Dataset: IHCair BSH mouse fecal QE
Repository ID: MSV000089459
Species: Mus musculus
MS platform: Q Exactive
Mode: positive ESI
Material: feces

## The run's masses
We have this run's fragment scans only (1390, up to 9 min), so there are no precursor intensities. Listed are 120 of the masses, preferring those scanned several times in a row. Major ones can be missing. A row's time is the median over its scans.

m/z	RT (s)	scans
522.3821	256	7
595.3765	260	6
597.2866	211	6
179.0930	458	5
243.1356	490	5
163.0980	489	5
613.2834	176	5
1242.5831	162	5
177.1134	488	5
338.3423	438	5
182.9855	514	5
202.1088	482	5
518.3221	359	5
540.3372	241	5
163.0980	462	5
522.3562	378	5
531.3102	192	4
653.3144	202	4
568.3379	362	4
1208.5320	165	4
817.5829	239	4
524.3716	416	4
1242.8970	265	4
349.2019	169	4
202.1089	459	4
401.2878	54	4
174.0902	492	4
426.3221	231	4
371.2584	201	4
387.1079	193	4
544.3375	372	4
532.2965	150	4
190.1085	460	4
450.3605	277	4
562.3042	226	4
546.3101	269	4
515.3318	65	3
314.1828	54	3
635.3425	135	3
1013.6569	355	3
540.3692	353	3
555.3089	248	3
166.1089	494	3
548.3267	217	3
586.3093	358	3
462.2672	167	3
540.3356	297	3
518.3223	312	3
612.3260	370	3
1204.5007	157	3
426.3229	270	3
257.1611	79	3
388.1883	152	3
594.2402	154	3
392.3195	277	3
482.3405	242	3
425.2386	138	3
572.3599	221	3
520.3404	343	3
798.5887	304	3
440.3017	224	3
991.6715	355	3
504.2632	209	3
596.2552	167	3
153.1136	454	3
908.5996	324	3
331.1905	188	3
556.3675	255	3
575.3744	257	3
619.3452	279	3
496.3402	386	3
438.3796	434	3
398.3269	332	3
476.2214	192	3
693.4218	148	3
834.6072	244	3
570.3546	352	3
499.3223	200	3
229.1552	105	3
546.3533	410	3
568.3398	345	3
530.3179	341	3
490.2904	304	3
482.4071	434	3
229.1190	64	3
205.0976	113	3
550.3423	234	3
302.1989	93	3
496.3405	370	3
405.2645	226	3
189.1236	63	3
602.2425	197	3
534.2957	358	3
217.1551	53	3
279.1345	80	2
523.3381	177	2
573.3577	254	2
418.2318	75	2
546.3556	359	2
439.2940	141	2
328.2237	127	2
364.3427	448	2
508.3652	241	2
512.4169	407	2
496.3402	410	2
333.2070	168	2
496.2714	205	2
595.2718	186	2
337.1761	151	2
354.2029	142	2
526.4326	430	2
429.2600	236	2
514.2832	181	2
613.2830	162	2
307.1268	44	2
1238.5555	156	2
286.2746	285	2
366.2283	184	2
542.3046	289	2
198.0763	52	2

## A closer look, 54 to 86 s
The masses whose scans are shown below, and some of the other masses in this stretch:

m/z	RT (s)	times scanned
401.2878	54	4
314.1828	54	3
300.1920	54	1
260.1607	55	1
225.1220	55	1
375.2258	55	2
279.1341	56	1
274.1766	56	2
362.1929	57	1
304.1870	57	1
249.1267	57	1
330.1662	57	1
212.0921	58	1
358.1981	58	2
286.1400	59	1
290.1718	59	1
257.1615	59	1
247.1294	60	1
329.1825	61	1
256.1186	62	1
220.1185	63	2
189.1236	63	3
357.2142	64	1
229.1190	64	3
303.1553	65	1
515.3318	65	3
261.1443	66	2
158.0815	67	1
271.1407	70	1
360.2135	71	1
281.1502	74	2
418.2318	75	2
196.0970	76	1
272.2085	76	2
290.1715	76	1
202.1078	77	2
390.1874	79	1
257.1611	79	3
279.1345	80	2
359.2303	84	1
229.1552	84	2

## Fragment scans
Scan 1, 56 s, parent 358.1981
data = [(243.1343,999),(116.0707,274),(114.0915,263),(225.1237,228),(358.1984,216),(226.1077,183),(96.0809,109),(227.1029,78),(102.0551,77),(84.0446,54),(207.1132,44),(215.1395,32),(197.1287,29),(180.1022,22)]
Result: Likely formula C16H27N3O6 ([M+H]+, ion C16H28N3O6+). (p = 0.99). Likely class: Carboxylic acids and derivatives.
Chance of each structure for C16H27N3O6 [M+H]+:
- 0.17 NCCCCCC(=O)NC(CCC(=O)O)C(=O)N1CCCC1C(=O)O (in silico)
- 0.83 something else
Peaks:
- m/z 358.1984 C16H28N3O6+ precursor
- m/z 243.1343 C11H19N2O4+
- m/z 227.1029 C10H15N2O4+
- m/z 226.1077 C11H16NO4+
- m/z 225.1237 C11H17N2O3+
- m/z 207.1132 C11H15N2O2+
- m/z 116.0707 C5H10NO2+
- m/z 114.0915 C6H12NO+
- m/z 102.0551 C4H8NO2+
- m/z 96.0809 C6H10N+
- m/z 84.0446 C4H6NO+

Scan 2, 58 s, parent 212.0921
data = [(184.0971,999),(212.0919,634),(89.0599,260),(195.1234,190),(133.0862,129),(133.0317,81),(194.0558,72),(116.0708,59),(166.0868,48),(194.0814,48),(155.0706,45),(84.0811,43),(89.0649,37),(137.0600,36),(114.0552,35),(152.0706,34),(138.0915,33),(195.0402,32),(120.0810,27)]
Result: Ion formula C10H14NO4+; adduct and structure open. (p = 0.98).
Peaks:
- m/z 212.0919 C10H14NO4+ precursor
- m/z 194.0814 C10H12NO3+ (loss of H2O)
- m/z 184.0971 C9H14NO3+ (loss of CO)
- m/z 166.0868 C9H12NO2+ (loss of CH2O2)
- m/z 155.0706 C8H11O3+ (loss of C2H3NO)
- m/z 116.0708 C5H10NO2+ (loss of C5H4O2)
- m/z 89.0599 C4H9O2+
- m/z 84.0811 C5H10N+

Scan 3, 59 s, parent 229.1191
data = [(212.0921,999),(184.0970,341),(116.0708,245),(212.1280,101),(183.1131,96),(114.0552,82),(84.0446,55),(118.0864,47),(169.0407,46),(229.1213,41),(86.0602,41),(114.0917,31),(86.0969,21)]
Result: Ion formula C10H17N2O4+; adduct and structure open. (p = 1.00). Likely class: Carboxylic acids and derivatives.
Peaks:
- m/z 229.1213 C10H17N2O4+ precursor
- m/z 212.0921 C10H14NO4+ (loss of NH3)
- m/z 184.0970 C9H14NO3+ (loss of CH3NO)
- m/z 183.1131 C9H15N2O2+ (loss of CH2O2)
- m/z 118.0864 C5H12NO2+
- m/z 116.0708 C5H10NO2+
- m/z 114.0552 C5H8NO2+
- m/z 86.0602 C4H8NO+
- m/z 84.0446 C4H6NO+

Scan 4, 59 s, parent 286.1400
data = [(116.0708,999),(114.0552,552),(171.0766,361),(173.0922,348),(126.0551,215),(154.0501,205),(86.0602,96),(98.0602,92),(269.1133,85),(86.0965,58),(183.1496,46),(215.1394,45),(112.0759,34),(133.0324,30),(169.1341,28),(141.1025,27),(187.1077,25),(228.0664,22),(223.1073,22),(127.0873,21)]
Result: Likely formula C12H19N3O5 ([M+H]+, ion C12H20N3O5+). (p = 0.99). Likely class: Carboxylic acids and derivatives.
Peaks:
- m/z 269.1133 C12H17N2O5+ (loss of NH3)
- m/z 215.1394 C10H19N2O3+ (loss of C2HNO2)
- m/z 183.1496 C10H19N2O+
- m/z 173.0922 C7H13N2O3+
- m/z 171.0766 C7H11N2O3+
- m/z 154.0501 C7H8NO3+
- m/z 126.0551 C6H8NO2+
- m/z 116.0708 C5H10NO2+
- m/z 114.0552 C5H8NO2+
- m/z 98.0602 C5H8NO+
- m/z 86.0965 C5H12N+
- m/z 86.0602 C4H8NO+

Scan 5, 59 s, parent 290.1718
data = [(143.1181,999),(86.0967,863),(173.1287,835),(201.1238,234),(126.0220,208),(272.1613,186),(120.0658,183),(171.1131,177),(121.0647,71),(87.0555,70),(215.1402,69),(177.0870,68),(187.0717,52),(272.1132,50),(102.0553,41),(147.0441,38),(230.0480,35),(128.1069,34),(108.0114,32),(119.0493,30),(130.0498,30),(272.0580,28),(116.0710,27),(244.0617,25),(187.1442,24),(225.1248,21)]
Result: Likely formula C12H23N3O5 ([M+H]+, ion C12H24N3O5+). (p = 0.97).
Chance of each structure for C12H23N3O5 [M+H]+:
- 0.08 Leu-Ser-Ala, CC(C)CC(N)C(=O)NC(CO)C(=O)NC(C)C(=O)O
- 0.07 Ser-Leu-Ala, CC(C)CC(NC(=O)C(N)CO)C(=O)NC(C)C(=O)O
- 0.06 Gly-Leu-Thr, CC(C)CC(NC(=O)CN)C(=O)NC(C(=O)O)C(C)O
- 0.79 something else
Peaks:
- m/z 272.1613 C12H22N3O4+ (loss of H2O)
- m/z 215.1402 C10H19N2O3+ (loss of C2H5NO2)
- m/z 201.1238 C9H17N2O3+ (loss of C3H7NO2)
- m/z 187.0717 C7H11N2O4+
- m/z 177.0870 C6H13N2O4+
- m/z 173.1287 C8H17N2O2+
- m/z 171.1131 C8H15N2O2+
- m/z 143.1181 C7H15N2O+
- m/z 121.0647 C8H9O+
- m/z 120.0658 C4H10NO3+
- m/z 102.0553 C4H8NO2+
- m/z 87.0555 C3H7N2O+
- m/z 86.0967 C5H12N+

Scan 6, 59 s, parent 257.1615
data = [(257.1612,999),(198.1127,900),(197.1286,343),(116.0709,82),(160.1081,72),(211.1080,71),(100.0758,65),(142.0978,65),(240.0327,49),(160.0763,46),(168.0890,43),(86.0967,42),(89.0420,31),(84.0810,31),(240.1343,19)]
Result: Likely formula C11H20N4O3 ([M+H]+, ion C11H21N4O3+). (p = 0.97). Likely class: Carboxylic acids and derivatives.
Chance of each structure for C11H20N4O3 [M+H]+:
- 0.15 NC(N)=NCCCCC(=O)N1CCCC1C(=O)O (in silico)
- 0.85 something else
Peaks:
- m/z 257.1612 C11H21N4O3+ precursor
- m/z 211.1080 C10H15N2O3+ (loss of CH6N2)
- m/z 198.1127 C10H16NO3+ (loss of CH5N3)
- m/z 197.1286 C10H17N2O2+ (loss of CH4N2O)
- m/z 160.1081 C6H14N3O2+ (loss of C5H7NO)
- m/z 160.0763 C10H10NO+
- m/z 142.0978 C6H12N3O+
- m/z 116.0709 C5H10NO2+
- m/z 100.0758 C5H10NO+
- m/z 86.0967 C5H12N+

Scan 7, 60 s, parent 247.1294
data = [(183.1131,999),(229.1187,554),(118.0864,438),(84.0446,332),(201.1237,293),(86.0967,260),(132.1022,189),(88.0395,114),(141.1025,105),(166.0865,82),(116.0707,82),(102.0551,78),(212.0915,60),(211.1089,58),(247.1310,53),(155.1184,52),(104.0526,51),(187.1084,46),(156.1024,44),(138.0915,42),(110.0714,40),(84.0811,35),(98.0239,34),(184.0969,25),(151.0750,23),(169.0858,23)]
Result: Tentatively H-glu-val-oh, CC(C)C(NC(=O)C(N)CCC(=O)O)C(=O)O or a related isomer (C10H18N2O5, [M+H]+). (p = 0.51). Likely class: Carboxylic acids and derivatives.
Peaks:
- m/z 247.1310 C10H19N2O5+ precursor
- m/z 229.1187 C10H17N2O4+ (loss of H2O)
- m/z 212.0915 C10H14NO4+ (loss of H2O + NH3)
- m/z 211.1089 C10H15N2O3+ (loss of 2 H2O)
- m/z 201.1237 C9H17N2O3+ (loss of CH2O2)
- m/z 187.1084 C8H15N2O3+ (loss of C2H4O2)
- m/z 183.1131 C9H15N2O2+ (loss of CH2O2 + H2O)
- m/z 166.0865 C9H12NO2+
- m/z 156.1024 C8H14NO2+ (loss of C2H5NO3)
- m/z 155.1184 C8H15N2O+ (loss of C2H4O4)
- m/z 141.1025 C7H13N2O+
- m/z 138.0915 C8H12NO+
- m/z 132.1022 C6H14NO2+
- m/z 118.0864 C5H12NO2+
- m/z 116.0707 C5H10NO2+
- m/z 102.0551 C4H8NO2+
- m/z 88.0395 C3H6NO2+
- m/z 86.0967 C5H12N+
- m/z 84.0446 C4H6NO+

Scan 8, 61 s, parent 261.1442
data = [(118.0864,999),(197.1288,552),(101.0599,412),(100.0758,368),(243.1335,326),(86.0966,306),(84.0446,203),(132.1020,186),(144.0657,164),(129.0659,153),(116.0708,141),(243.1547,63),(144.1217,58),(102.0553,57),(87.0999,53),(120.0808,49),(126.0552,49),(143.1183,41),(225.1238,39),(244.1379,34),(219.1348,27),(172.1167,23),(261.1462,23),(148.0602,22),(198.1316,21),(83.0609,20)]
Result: Tentatively gamma-Glutamylleucine, CC(C)CC(NC(=O)CCC(N)C(=O)O)C(=O)O or a related isomer (C11H20N2O5, [M+H]+). (p = 0.51). Likely class: Carboxylic acids and derivatives.
Peaks:
- m/z 261.1462 C11H21N2O5+ precursor
- m/z 243.1335 C11H19N2O4+ (loss of H2O)
- m/z 197.1288 C10H17N2O2+ (loss of CH2O2 + H2O)
- m/z 144.0657 C6H10NO3+
- m/z 143.1183 C7H15N2O+
- m/z 132.1020 C6H14NO2+
- m/z 129.0659 C5H9N2O2+
- m/z 126.0552 C6H8NO2+
- m/z 120.0808 C8H10N+
- m/z 118.0864 C5H12NO2+
- m/z 116.0708 C5H10NO2+
- m/z 102.0553 C4H8NO2+
- m/z 101.0599 C5H9O2+
- m/z 100.0758 C5H10NO+
- m/z 86.0966 C5H12N+
- m/z 84.0446 C4H6NO+

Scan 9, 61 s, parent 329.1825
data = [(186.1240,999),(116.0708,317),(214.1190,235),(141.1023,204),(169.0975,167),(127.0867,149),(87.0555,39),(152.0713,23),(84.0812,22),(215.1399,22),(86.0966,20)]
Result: Tentatively Asn-Val-Pro, CC(C)C(NC(=O)C(N)CC(N)=O)C(=O)N1CCCC1C(=O)O or a related isomer (C14H24N4O5, [M+H]+). (p = 0.54). Likely class: Carboxylic acids and derivatives.
Peaks:
- m/z 214.1190 C9H16N3O3+
- m/z 186.1240 C8H16N3O2+
- m/z 169.0975 C8H13N2O2+
- m/z 141.1023 C7H13N2O+
- m/z 127.0867 C6H11N2O+
- m/z 116.0708 C5H10NO2+

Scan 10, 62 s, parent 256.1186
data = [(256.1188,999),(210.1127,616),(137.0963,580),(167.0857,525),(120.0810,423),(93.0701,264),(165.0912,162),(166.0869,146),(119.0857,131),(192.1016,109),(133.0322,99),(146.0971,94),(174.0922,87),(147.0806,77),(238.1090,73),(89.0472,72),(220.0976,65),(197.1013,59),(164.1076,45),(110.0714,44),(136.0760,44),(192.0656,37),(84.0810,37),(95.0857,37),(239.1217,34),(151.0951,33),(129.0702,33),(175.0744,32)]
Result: Likely formula C12H17NO5 ([M+H]+, ion C12H18NO5+). (p = 0.82). Likely class: Carboxylic acids and derivatives.
Peaks:
- m/z 256.1188 C12H18NO5+ precursor
- m/z 220.0976 C12H14NO3+ (loss of 2 H2O)
- m/z 210.1127 C11H16NO3+ (loss of CH2O2)
- m/z 192.1016 C11H14NO2+ (loss of CH2O2 + H2O)
- m/z 192.0656 C10H10NO3+
- m/z 174.0922 C11H12NO+
- m/z 166.0869 C9H12NO2+ (loss of C3H6O3)
- m/z 165.0912 C10H13O2+ (loss of C2H5NO3)
- m/z 164.1076 C10H14NO+ (loss of C2H4O4)
- m/z 147.0806 C10H11O+
- m/z 146.0971 C10H12N+
- m/z 137.0963 C9H13O+
- m/z 136.0760 C8H10NO+
- m/z 129.0702 C10H9+
- m/z 120.0810 C8H10N+
- m/z 119.0857 C9H11+
- m/z 95.0857 C7H11+
- m/z 93.0701 C7H9+
- m/z 84.0810 C5H10N+

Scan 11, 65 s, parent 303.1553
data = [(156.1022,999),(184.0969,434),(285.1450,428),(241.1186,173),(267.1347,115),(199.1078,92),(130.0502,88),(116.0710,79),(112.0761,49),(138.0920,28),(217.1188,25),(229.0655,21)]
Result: Likely formula C13H22N2O6 ([M+H]+, ion C13H23N2O6+). (p = 0.97). Likely class: Carboxylic acids and derivatives.
Chance of each structure for C13H22N2O6 [M+H]+:
- 0.17 CC(O)CC(=O)N1CCCC1C(=O)NC(C(=O)O)C(C)O (in silico)
- 0.83 something else
Peaks:
- m/z 285.1450 C13H21N2O5+ (loss of H2O)
- m/z 267.1347 C13H19N2O4+ (loss of 2 H2O)
- m/z 241.1186 C11H17N2O4+ (loss of C2H6O2)
- m/z 199.1078 C9H15N2O3+
- m/z 184.0969 C9H14NO3+
- m/z 156.1022 C8H14NO2+
- m/z 130.0502 C5H8NO3+
- m/z 116.0710 C5H10NO2+
- m/z 112.0761 C6H10NO+

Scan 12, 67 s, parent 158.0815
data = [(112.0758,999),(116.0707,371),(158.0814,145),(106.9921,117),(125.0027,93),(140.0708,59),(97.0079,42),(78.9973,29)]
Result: Likely formula C7H11NO3 ([M+H]+, ion C7H12NO3+). (p = 0.93).
Chance of each structure for C7H11NO3 [M+H]+:
- 0.34 N-acetylproline, CC(=O)N1CCCC1C(=O)O
- 0.66 something else
Peaks:
- m/z 158.0814 C7H12NO3+ precursor
- m/z 140.0708 C7H10NO2+ (loss of H2O)
- m/z 116.0707 C5H10NO2+ (loss of C2H2O)
- m/z 112.0758 C6H10NO+ (loss of CH2O2)

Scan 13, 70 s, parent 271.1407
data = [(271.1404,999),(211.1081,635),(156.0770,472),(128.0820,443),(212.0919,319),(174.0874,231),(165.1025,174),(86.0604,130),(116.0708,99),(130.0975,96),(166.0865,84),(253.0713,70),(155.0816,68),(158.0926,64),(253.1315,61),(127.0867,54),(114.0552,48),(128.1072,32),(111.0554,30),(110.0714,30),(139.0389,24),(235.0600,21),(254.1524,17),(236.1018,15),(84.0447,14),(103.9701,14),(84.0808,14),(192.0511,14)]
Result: Likely formula C11H18N4O4 ([M+H]+, ion C11H19N4O4+). (p = 0.99). Likely class: Carboxylic acids and derivatives.
Chance of each structure for C11H18N4O4 [M+H]+:
- 0.19 N=C(N)NCCCC(=O)C(=O)N1CCCC1C(=O)O (in silico)
- 0.81 something else
Peaks:
- m/z 271.1404 C11H19N4O4+ precursor
- m/z 212.0919 C10H14NO4+ (loss of CH5N3)
- m/z 211.1081 C10H15N2O3+ (loss of CH4N2O)
- m/z 174.0874 C6H12N3O3+ (loss of C5H7NO)
- m/z 166.0865 C9H12NO2+
- m/z 165.1025 C9H13N2O+
- m/z 158.0926 C6H12N3O2+
- m/z 156.0770 C6H10N3O2+
- m/z 155.0816 C7H11N2O2+
- m/z 130.0975 C5H12N3O+
- m/z 128.1072 C7H14NO+
- m/z 128.0820 C5H10N3O+
- m/z 127.0867 C6H11N2O+
- m/z 116.0708 C5H10NO2+
- m/z 114.0552 C5H8NO2+
- m/z 111.0554 C5H7N2O+
- m/z 110.0714 C5H8N3+
- m/z 86.0604 C4H8NO+

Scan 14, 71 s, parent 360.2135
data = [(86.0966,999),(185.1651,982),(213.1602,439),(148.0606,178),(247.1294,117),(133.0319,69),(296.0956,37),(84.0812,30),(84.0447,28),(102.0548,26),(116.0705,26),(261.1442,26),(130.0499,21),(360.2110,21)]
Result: Likely formula C16H29N3O6 ([M+H]+, ion C16H30N3O6+). (p = 1.00).
Chance of each structure for C16H29N3O6 [M+H]+:
- 0.18 Leu-Val-Glu, CC(C)CC(N)C(=O)NC(C(=O)NC(CCC(=O)O)C(=O)O)C(C)C
- 0.09 Ile-Val-Glu, CCC(C)C(N)C(=O)NC(C(=O)NC(CCC(=O)O)C(=O)O)C(C)C
- 0.04 Val-Leu-Glu, CC(C)CC(NC(=O)C(N)C(C)C)C(=O)NC(CCC(=O)O)C(=O)O
- 0.69 something else
Peaks:
- m/z 360.2110 C16H30N3O6+ precursor
- m/z 247.1294 C10H19N2O5+
- m/z 213.1602 C11H21N2O2+
- m/z 185.1651 C10H21N2O+
- m/z 148.0606 C5H10NO4+
- m/z 86.0966 C5H12N+

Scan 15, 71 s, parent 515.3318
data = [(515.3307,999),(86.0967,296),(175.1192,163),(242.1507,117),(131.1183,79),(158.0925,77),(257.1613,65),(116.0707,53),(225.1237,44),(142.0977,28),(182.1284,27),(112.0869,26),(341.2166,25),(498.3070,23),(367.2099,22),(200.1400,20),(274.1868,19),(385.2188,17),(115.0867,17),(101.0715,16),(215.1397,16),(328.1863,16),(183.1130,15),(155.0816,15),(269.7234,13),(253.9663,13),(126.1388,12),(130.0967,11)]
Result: Tentative composition C22H43N8O6+. (p = 0.71).
Peaks:
- m/z 515.3307 C22H43N8O6+ precursor
- m/z 385.2188 C16H29N6O5+
- m/z 367.2099 C16H27N6O4+
- m/z 328.1863 C15H26N3O5+
- m/z 274.1868 C11H24N5O3+
- m/z 257.1613 C11H21N4O3+
- m/z 242.1507 C11H20N3O3+
- m/z 225.1237 C11H17N2O3+
- m/z 215.1397 C10H19N2O3+
- m/z 200.1400 C9H18N3O2+
- m/z 183.1130 C9H15N2O2+
- m/z 182.1284 C9H16N3O+
- m/z 175.1192 C6H15N4O2+
- m/z 158.0925 C6H12N3O2+
- m/z 155.0816 C7H11N2O2+
- m/z 142.0977 C6H12N3O+
- m/z 131.1183 C6H15N2O+
- m/z 116.0707 C5H10NO2+
- m/z 115.0867 C5H11N2O+
- m/z 112.0869 C5H10N3+
- m/z 101.0715 C4H9N2O+
- m/z 86.0967 C5H12N+

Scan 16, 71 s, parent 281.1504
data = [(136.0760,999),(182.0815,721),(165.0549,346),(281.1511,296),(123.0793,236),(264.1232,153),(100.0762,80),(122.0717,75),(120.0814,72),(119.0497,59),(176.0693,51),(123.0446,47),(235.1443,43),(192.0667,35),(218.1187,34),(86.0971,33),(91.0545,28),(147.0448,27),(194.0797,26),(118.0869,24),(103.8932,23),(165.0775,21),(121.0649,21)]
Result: Likely formula C14H20N2O4 ([M+H]+, ion C14H21N2O4+). (p = 0.98). Likely class: Carboxylic acids and derivatives.
Chance of each structure for C14H20N2O4 [M+H]+:
- 0.07 2-(5-aminopentanoylamino)-3-(4-hydroxyphenyl)propanoic acid, NCCCCC(=O)NC(Cc1ccc(O)cc1)C(=O)O
- 0.06 Val-Tyr, CC(C)C(N)C(=O)NC(Cc1ccc(O)cc1)C(=O)O
- 0.87 something else
Peaks:
- m/z 281.1511 C14H21N2O4+ precursor
- m/z 264.1232 C14H18NO4+ (loss of NH3)
- m/z 235.1443 C13H19N2O2+ (loss of CH2O2)
- m/z 182.0815 C9H12NO3+ (loss of C5H9NO)
- m/z 165.0549 C9H9O3+
- m/z 136.0760 C8H10NO+
- m/z 123.0446 C7H7O2+
- m/z 120.0814 C8H10N+
- m/z 119.0497 C8H7O+
- m/z 100.0762 C5H10NO+

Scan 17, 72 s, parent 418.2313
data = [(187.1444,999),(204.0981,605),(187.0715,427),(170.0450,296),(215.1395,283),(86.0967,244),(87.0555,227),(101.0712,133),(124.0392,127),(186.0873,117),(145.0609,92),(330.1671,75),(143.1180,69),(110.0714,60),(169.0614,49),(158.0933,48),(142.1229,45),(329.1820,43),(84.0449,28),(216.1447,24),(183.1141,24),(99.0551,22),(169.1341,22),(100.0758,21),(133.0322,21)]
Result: Likely formula C17H31N5O7 ([M+H]+, ion C17H32N5O7+). (p = 0.97). Likely class: Polypeptides.
Chance of each structure for C17H31N5O7 [M+H]+:
- 0.10 CC(C)CC(NC(=O)C(N)C(C)O)C(=O)NC(CC(N)=O)C(=O)NC(C)C(=O)O (in silico)
- 0.04 CCC(C)C(NC(=O)C(N)C(C)O)C(=O)NC(CC(N)=O)C(=O)NC(C)C(=O)O (in silico)
- 0.86 something else
Peaks:
- m/z 330.1671 C14H24N3O6+ (loss of C3H8N2O)
- m/z 329.1820 C14H25N4O5+ (loss of C3H7NO2)
- m/z 215.1395 C10H19N2O3+
- m/z 204.0981 C7H14N3O4+
- m/z 187.1444 C9H19N2O2+
- m/z 187.0715 C7H11N2O4+
- m/z 186.0873 C7H12N3O3+
- m/z 170.0450 C7H8NO4+
- m/z 169.0614 C7H9N2O3+
- m/z 158.0933 C6H12N3O2+
- m/z 145.0609 C5H9N2O3+
- m/z 143.1180 C7H15N2O+
- m/z 142.1229 C8H16NO+
- m/z 124.0392 C6H6NO2+
- m/z 110.0714 C5H8N3+
- m/z 101.0712 C4H9N2O+
- m/z 87.0555 C3H7N2O+
- m/z 86.0967 C5H12N+

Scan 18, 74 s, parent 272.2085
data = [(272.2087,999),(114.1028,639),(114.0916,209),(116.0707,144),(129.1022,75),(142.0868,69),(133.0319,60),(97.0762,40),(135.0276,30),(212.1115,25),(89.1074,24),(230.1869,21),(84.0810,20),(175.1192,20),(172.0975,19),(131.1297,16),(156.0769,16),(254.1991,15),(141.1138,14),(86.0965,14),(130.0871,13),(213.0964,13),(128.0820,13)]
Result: Likely formula C12H25N5O2 ([M+H]+, ion C12H26N5O2+). (p = 0.94). Likely class: Carboxylic acids and derivatives.
Chance of each structure for C12H25N5O2 [M+H]+:
- 0.20 CC(=O)NC(C(=O)NCCCCNC(=N)N)C(C)C (in silico)
- 0.03 CCC(C)C(NC=O)C(=O)NCCCCNC(=N)N (in silico)
- 0.77 something else
Peaks:
- m/z 272.2087 C12H26N5O2+ precursor
- m/z 142.0868 C7H12NO2+
- m/z 129.1022 C6H13N2O+
- m/z 116.0707 C5H10NO2+
- m/z 114.1028 C5H12N3+
- m/z 114.0916 C6H12NO+
- m/z 97.0762 C5H9N2+

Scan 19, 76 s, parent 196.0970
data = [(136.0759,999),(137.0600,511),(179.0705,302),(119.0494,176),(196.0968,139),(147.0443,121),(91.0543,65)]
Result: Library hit: Tyrosine methyl ester; C10H13NO3; [M+H]+; COC(=O)C(N)Cc1ccc(O)cc1. Belongs to Carboxylic acids and derivatives.
Peaks:
- m/z 196.0968 C10H14NO3+ precursor
- m/z 179.0705 C10H11O3+ (loss of NH3)
- m/z 147.0443 C9H7O2+
- m/z 137.0600 C8H9O2+ (loss of C2H5NO)
- m/z 136.0759 C8H10NO+ tyrosine immonium
- m/z 119.0494 C8H7O+ (loss of C2H7NO2)
- m/z 91.0543 C7H7+ benzyl/tropylium

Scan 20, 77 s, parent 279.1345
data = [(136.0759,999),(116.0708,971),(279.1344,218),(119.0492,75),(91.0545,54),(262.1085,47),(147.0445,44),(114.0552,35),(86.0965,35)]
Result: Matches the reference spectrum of tyrosyl-proline. Formula C14H18N2O4, ion [M+H]+, structure NC(Cc1ccc(O)cc1)C(=O)N1CCCC1C(=O)O.
Peaks:
- m/z 279.1344 C14H19N2O4+ precursor
- m/z 262.1085 C14H16NO4+ (loss of NH3)
- m/z 147.0445 C9H7O2+
- m/z 136.0759 C8H10NO+ tyrosine immonium
- m/z 119.0492 C8H7O+
- m/z 116.0708 C5H10NO2+
- m/z 114.0552 C5H8NO2+
- m/z 91.0545 C7H7+ benzyl/tropylium

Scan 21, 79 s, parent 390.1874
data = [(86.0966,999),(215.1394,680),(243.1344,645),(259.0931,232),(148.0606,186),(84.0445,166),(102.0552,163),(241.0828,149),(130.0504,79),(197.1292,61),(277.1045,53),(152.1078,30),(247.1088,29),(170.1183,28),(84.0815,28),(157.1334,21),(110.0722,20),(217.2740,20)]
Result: Tentatively Leu-Glu-Glu, CC(C)CC(N)C(=O)NC(CCC(=O)O)C(=O)NC(CCC(=O)O)C(=O)O or a related isomer (C16H27N3O8, [M+H]+). (p = 0.52). Likely class: Polypeptides.
Chance of each structure for C16H27N3O8 [M+H]+:
- 0.40 Leu-Glu-Glu, CC(C)CC(N)C(=O)NC(CCC(=O)O)C(=O)NC(CCC(=O)O)C(=O)O
- 0.06 Ile-Glu-Glu, CCC(C)C(N)C(=O)NC(CCC(=O)O)C(=O)NC(CCC(=O)O)C(=O)O
- 0.54 something else
Peaks:
- m/z 277.1045 C10H17N2O7+
- m/z 259.0931 C10H15N2O6+
- m/z 243.1344 C11H19N2O4+
- m/z 241.0828 C10H13N2O5+
- m/z 215.1394 C10H19N2O3+
- m/z 197.1292 C10H17N2O2+
- m/z 148.0606 C5H10NO4+
- m/z 130.0504 C5H8NO3+
- m/z 102.0552 C4H8NO2+
- m/z 86.0966 C5H12N+
- m/z 84.0445 C4H6NO+

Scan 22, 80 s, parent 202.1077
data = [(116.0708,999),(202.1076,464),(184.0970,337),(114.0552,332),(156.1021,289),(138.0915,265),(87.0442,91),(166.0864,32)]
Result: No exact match. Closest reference: 3-hydroxypentanoyl proline, CCC(O)CC(=O)N1CCCC1C(=O)O ([M+H]+ 216.1230), shifted by -14.0157 (-CH2). So [M+H]+ of C9H15NO4. Probably one CH2 fewer (demethylated form or lower homolog); the site is not known. The link is tentative.
Peaks:
- m/z 202.1076 C9H16NO4+ precursor
- m/z 184.0970 C9H14NO3+ (loss of H2O)
- m/z 166.0864 C9H12NO2+ (loss of 2 H2O)
- m/z 156.1021 C8H14NO2+ (loss of CH2O2)
- m/z 138.0915 C8H12NO+ (loss of CH2O2 + H2O)
- m/z 116.0708 C5H10NO2+ (loss of C4H6O2)
- m/z 114.0552 C5H8NO2+ (loss of C4H8O2)
- m/z 87.0442 C4H7O2+

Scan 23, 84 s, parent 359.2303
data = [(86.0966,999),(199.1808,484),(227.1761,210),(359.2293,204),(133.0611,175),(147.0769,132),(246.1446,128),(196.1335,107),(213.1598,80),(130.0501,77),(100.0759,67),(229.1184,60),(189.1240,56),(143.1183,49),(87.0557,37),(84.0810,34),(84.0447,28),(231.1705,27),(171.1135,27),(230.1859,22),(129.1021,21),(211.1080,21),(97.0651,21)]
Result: Likely formula C16H30N4O5 ([M+H]+, ion C16H31N4O5+). (p = 0.96). Likely class: Polypeptides.
Peaks:
- m/z 359.2293 C16H31N4O5+ precursor
- m/z 246.1446 C10H20N3O4+
- m/z 229.1184 C10H17N2O4+
- m/z 227.1761 C12H23N2O2+
- m/z 213.1598 C11H21N2O2+
- m/z 199.1808 C11H23N2O+
- m/z 196.1335 C11H18NO2+
- m/z 189.1240 C8H17N2O3+
- m/z 147.0769 C5H11N2O3+
- m/z 143.1183 C7H15N2O+
- m/z 133.0611 C4H9N2O3+
- m/z 130.0501 C5H8NO3+
- m/z 100.0759 C5H10NO+
- m/z 86.0966 C5H12N+

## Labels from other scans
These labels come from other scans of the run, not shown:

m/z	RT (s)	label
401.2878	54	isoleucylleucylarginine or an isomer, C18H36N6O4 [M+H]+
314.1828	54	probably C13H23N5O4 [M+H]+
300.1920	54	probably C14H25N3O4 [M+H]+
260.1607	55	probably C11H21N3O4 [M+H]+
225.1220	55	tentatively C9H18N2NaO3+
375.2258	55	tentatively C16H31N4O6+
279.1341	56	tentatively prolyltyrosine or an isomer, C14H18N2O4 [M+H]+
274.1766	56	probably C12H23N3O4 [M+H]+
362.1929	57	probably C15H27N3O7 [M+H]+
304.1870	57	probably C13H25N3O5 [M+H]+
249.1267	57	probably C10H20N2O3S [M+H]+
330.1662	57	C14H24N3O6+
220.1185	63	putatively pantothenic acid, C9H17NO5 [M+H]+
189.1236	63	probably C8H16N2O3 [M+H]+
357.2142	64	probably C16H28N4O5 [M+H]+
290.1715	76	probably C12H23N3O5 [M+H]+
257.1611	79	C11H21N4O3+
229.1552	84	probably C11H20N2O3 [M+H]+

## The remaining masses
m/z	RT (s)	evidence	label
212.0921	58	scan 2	C10H14NO4+
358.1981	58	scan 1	probably C16H27N3O6 [M+H]+
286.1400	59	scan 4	probably C12H19N3O5 [M+H]+
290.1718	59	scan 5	probably C12H23N3O5 [M+H]+
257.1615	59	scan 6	probably C11H20N4O3 [M+H]+
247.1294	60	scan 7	tentatively H-glu-val-oh or an isomer, C10H18N2O5 [M+H]+
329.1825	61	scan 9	tentatively Asn-Val-Pro or an isomer, C14H24N4O5 [M+H]+
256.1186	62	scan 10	probably C12H17NO5 [M+H]+
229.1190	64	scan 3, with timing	probably [M+H-H2O]+ of the molecule that gives 247.1294 (tentatively H-glu-val-oh or an isomer)
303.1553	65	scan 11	probably C13H22N2O6 [M+H]+
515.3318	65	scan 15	tentatively C22H43N8O6+
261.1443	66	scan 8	tentatively gamma-Glutamylleucine or an isomer, C11H20N2O5 [M+H]+
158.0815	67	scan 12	probably C7H11NO3 [M+H]+
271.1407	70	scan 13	probably C11H18N4O4 [M+H]+
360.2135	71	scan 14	probably C16H29N3O6 [M+H]+
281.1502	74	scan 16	probably C14H20N2O4 [M+H]+
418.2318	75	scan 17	probably C17H31N5O7 [M+H]+
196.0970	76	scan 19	putatively Tyrosine methyl ester, C10H13NO3 [M+H]+
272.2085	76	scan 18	probably C12H25N5O2 [M+H]+
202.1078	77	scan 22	probably C9H15NO4 [M+H]+
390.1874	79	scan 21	tentatively Leu-Glu-Glu or an isomer, C16H27N3O8 [M+H]+
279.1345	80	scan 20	putatively tyrosyl-proline, C14H18N2O4 [M+H]+
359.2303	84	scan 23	probably C16H30N4O5 [M+H]+

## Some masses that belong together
- At 60 s, 2 masses probably come from one molecule, tentatively H-glu-val-oh or an isomer (C10H18N2O5): 247.1294 [M+H]+ and 229.1190 [M+H-H2O]+.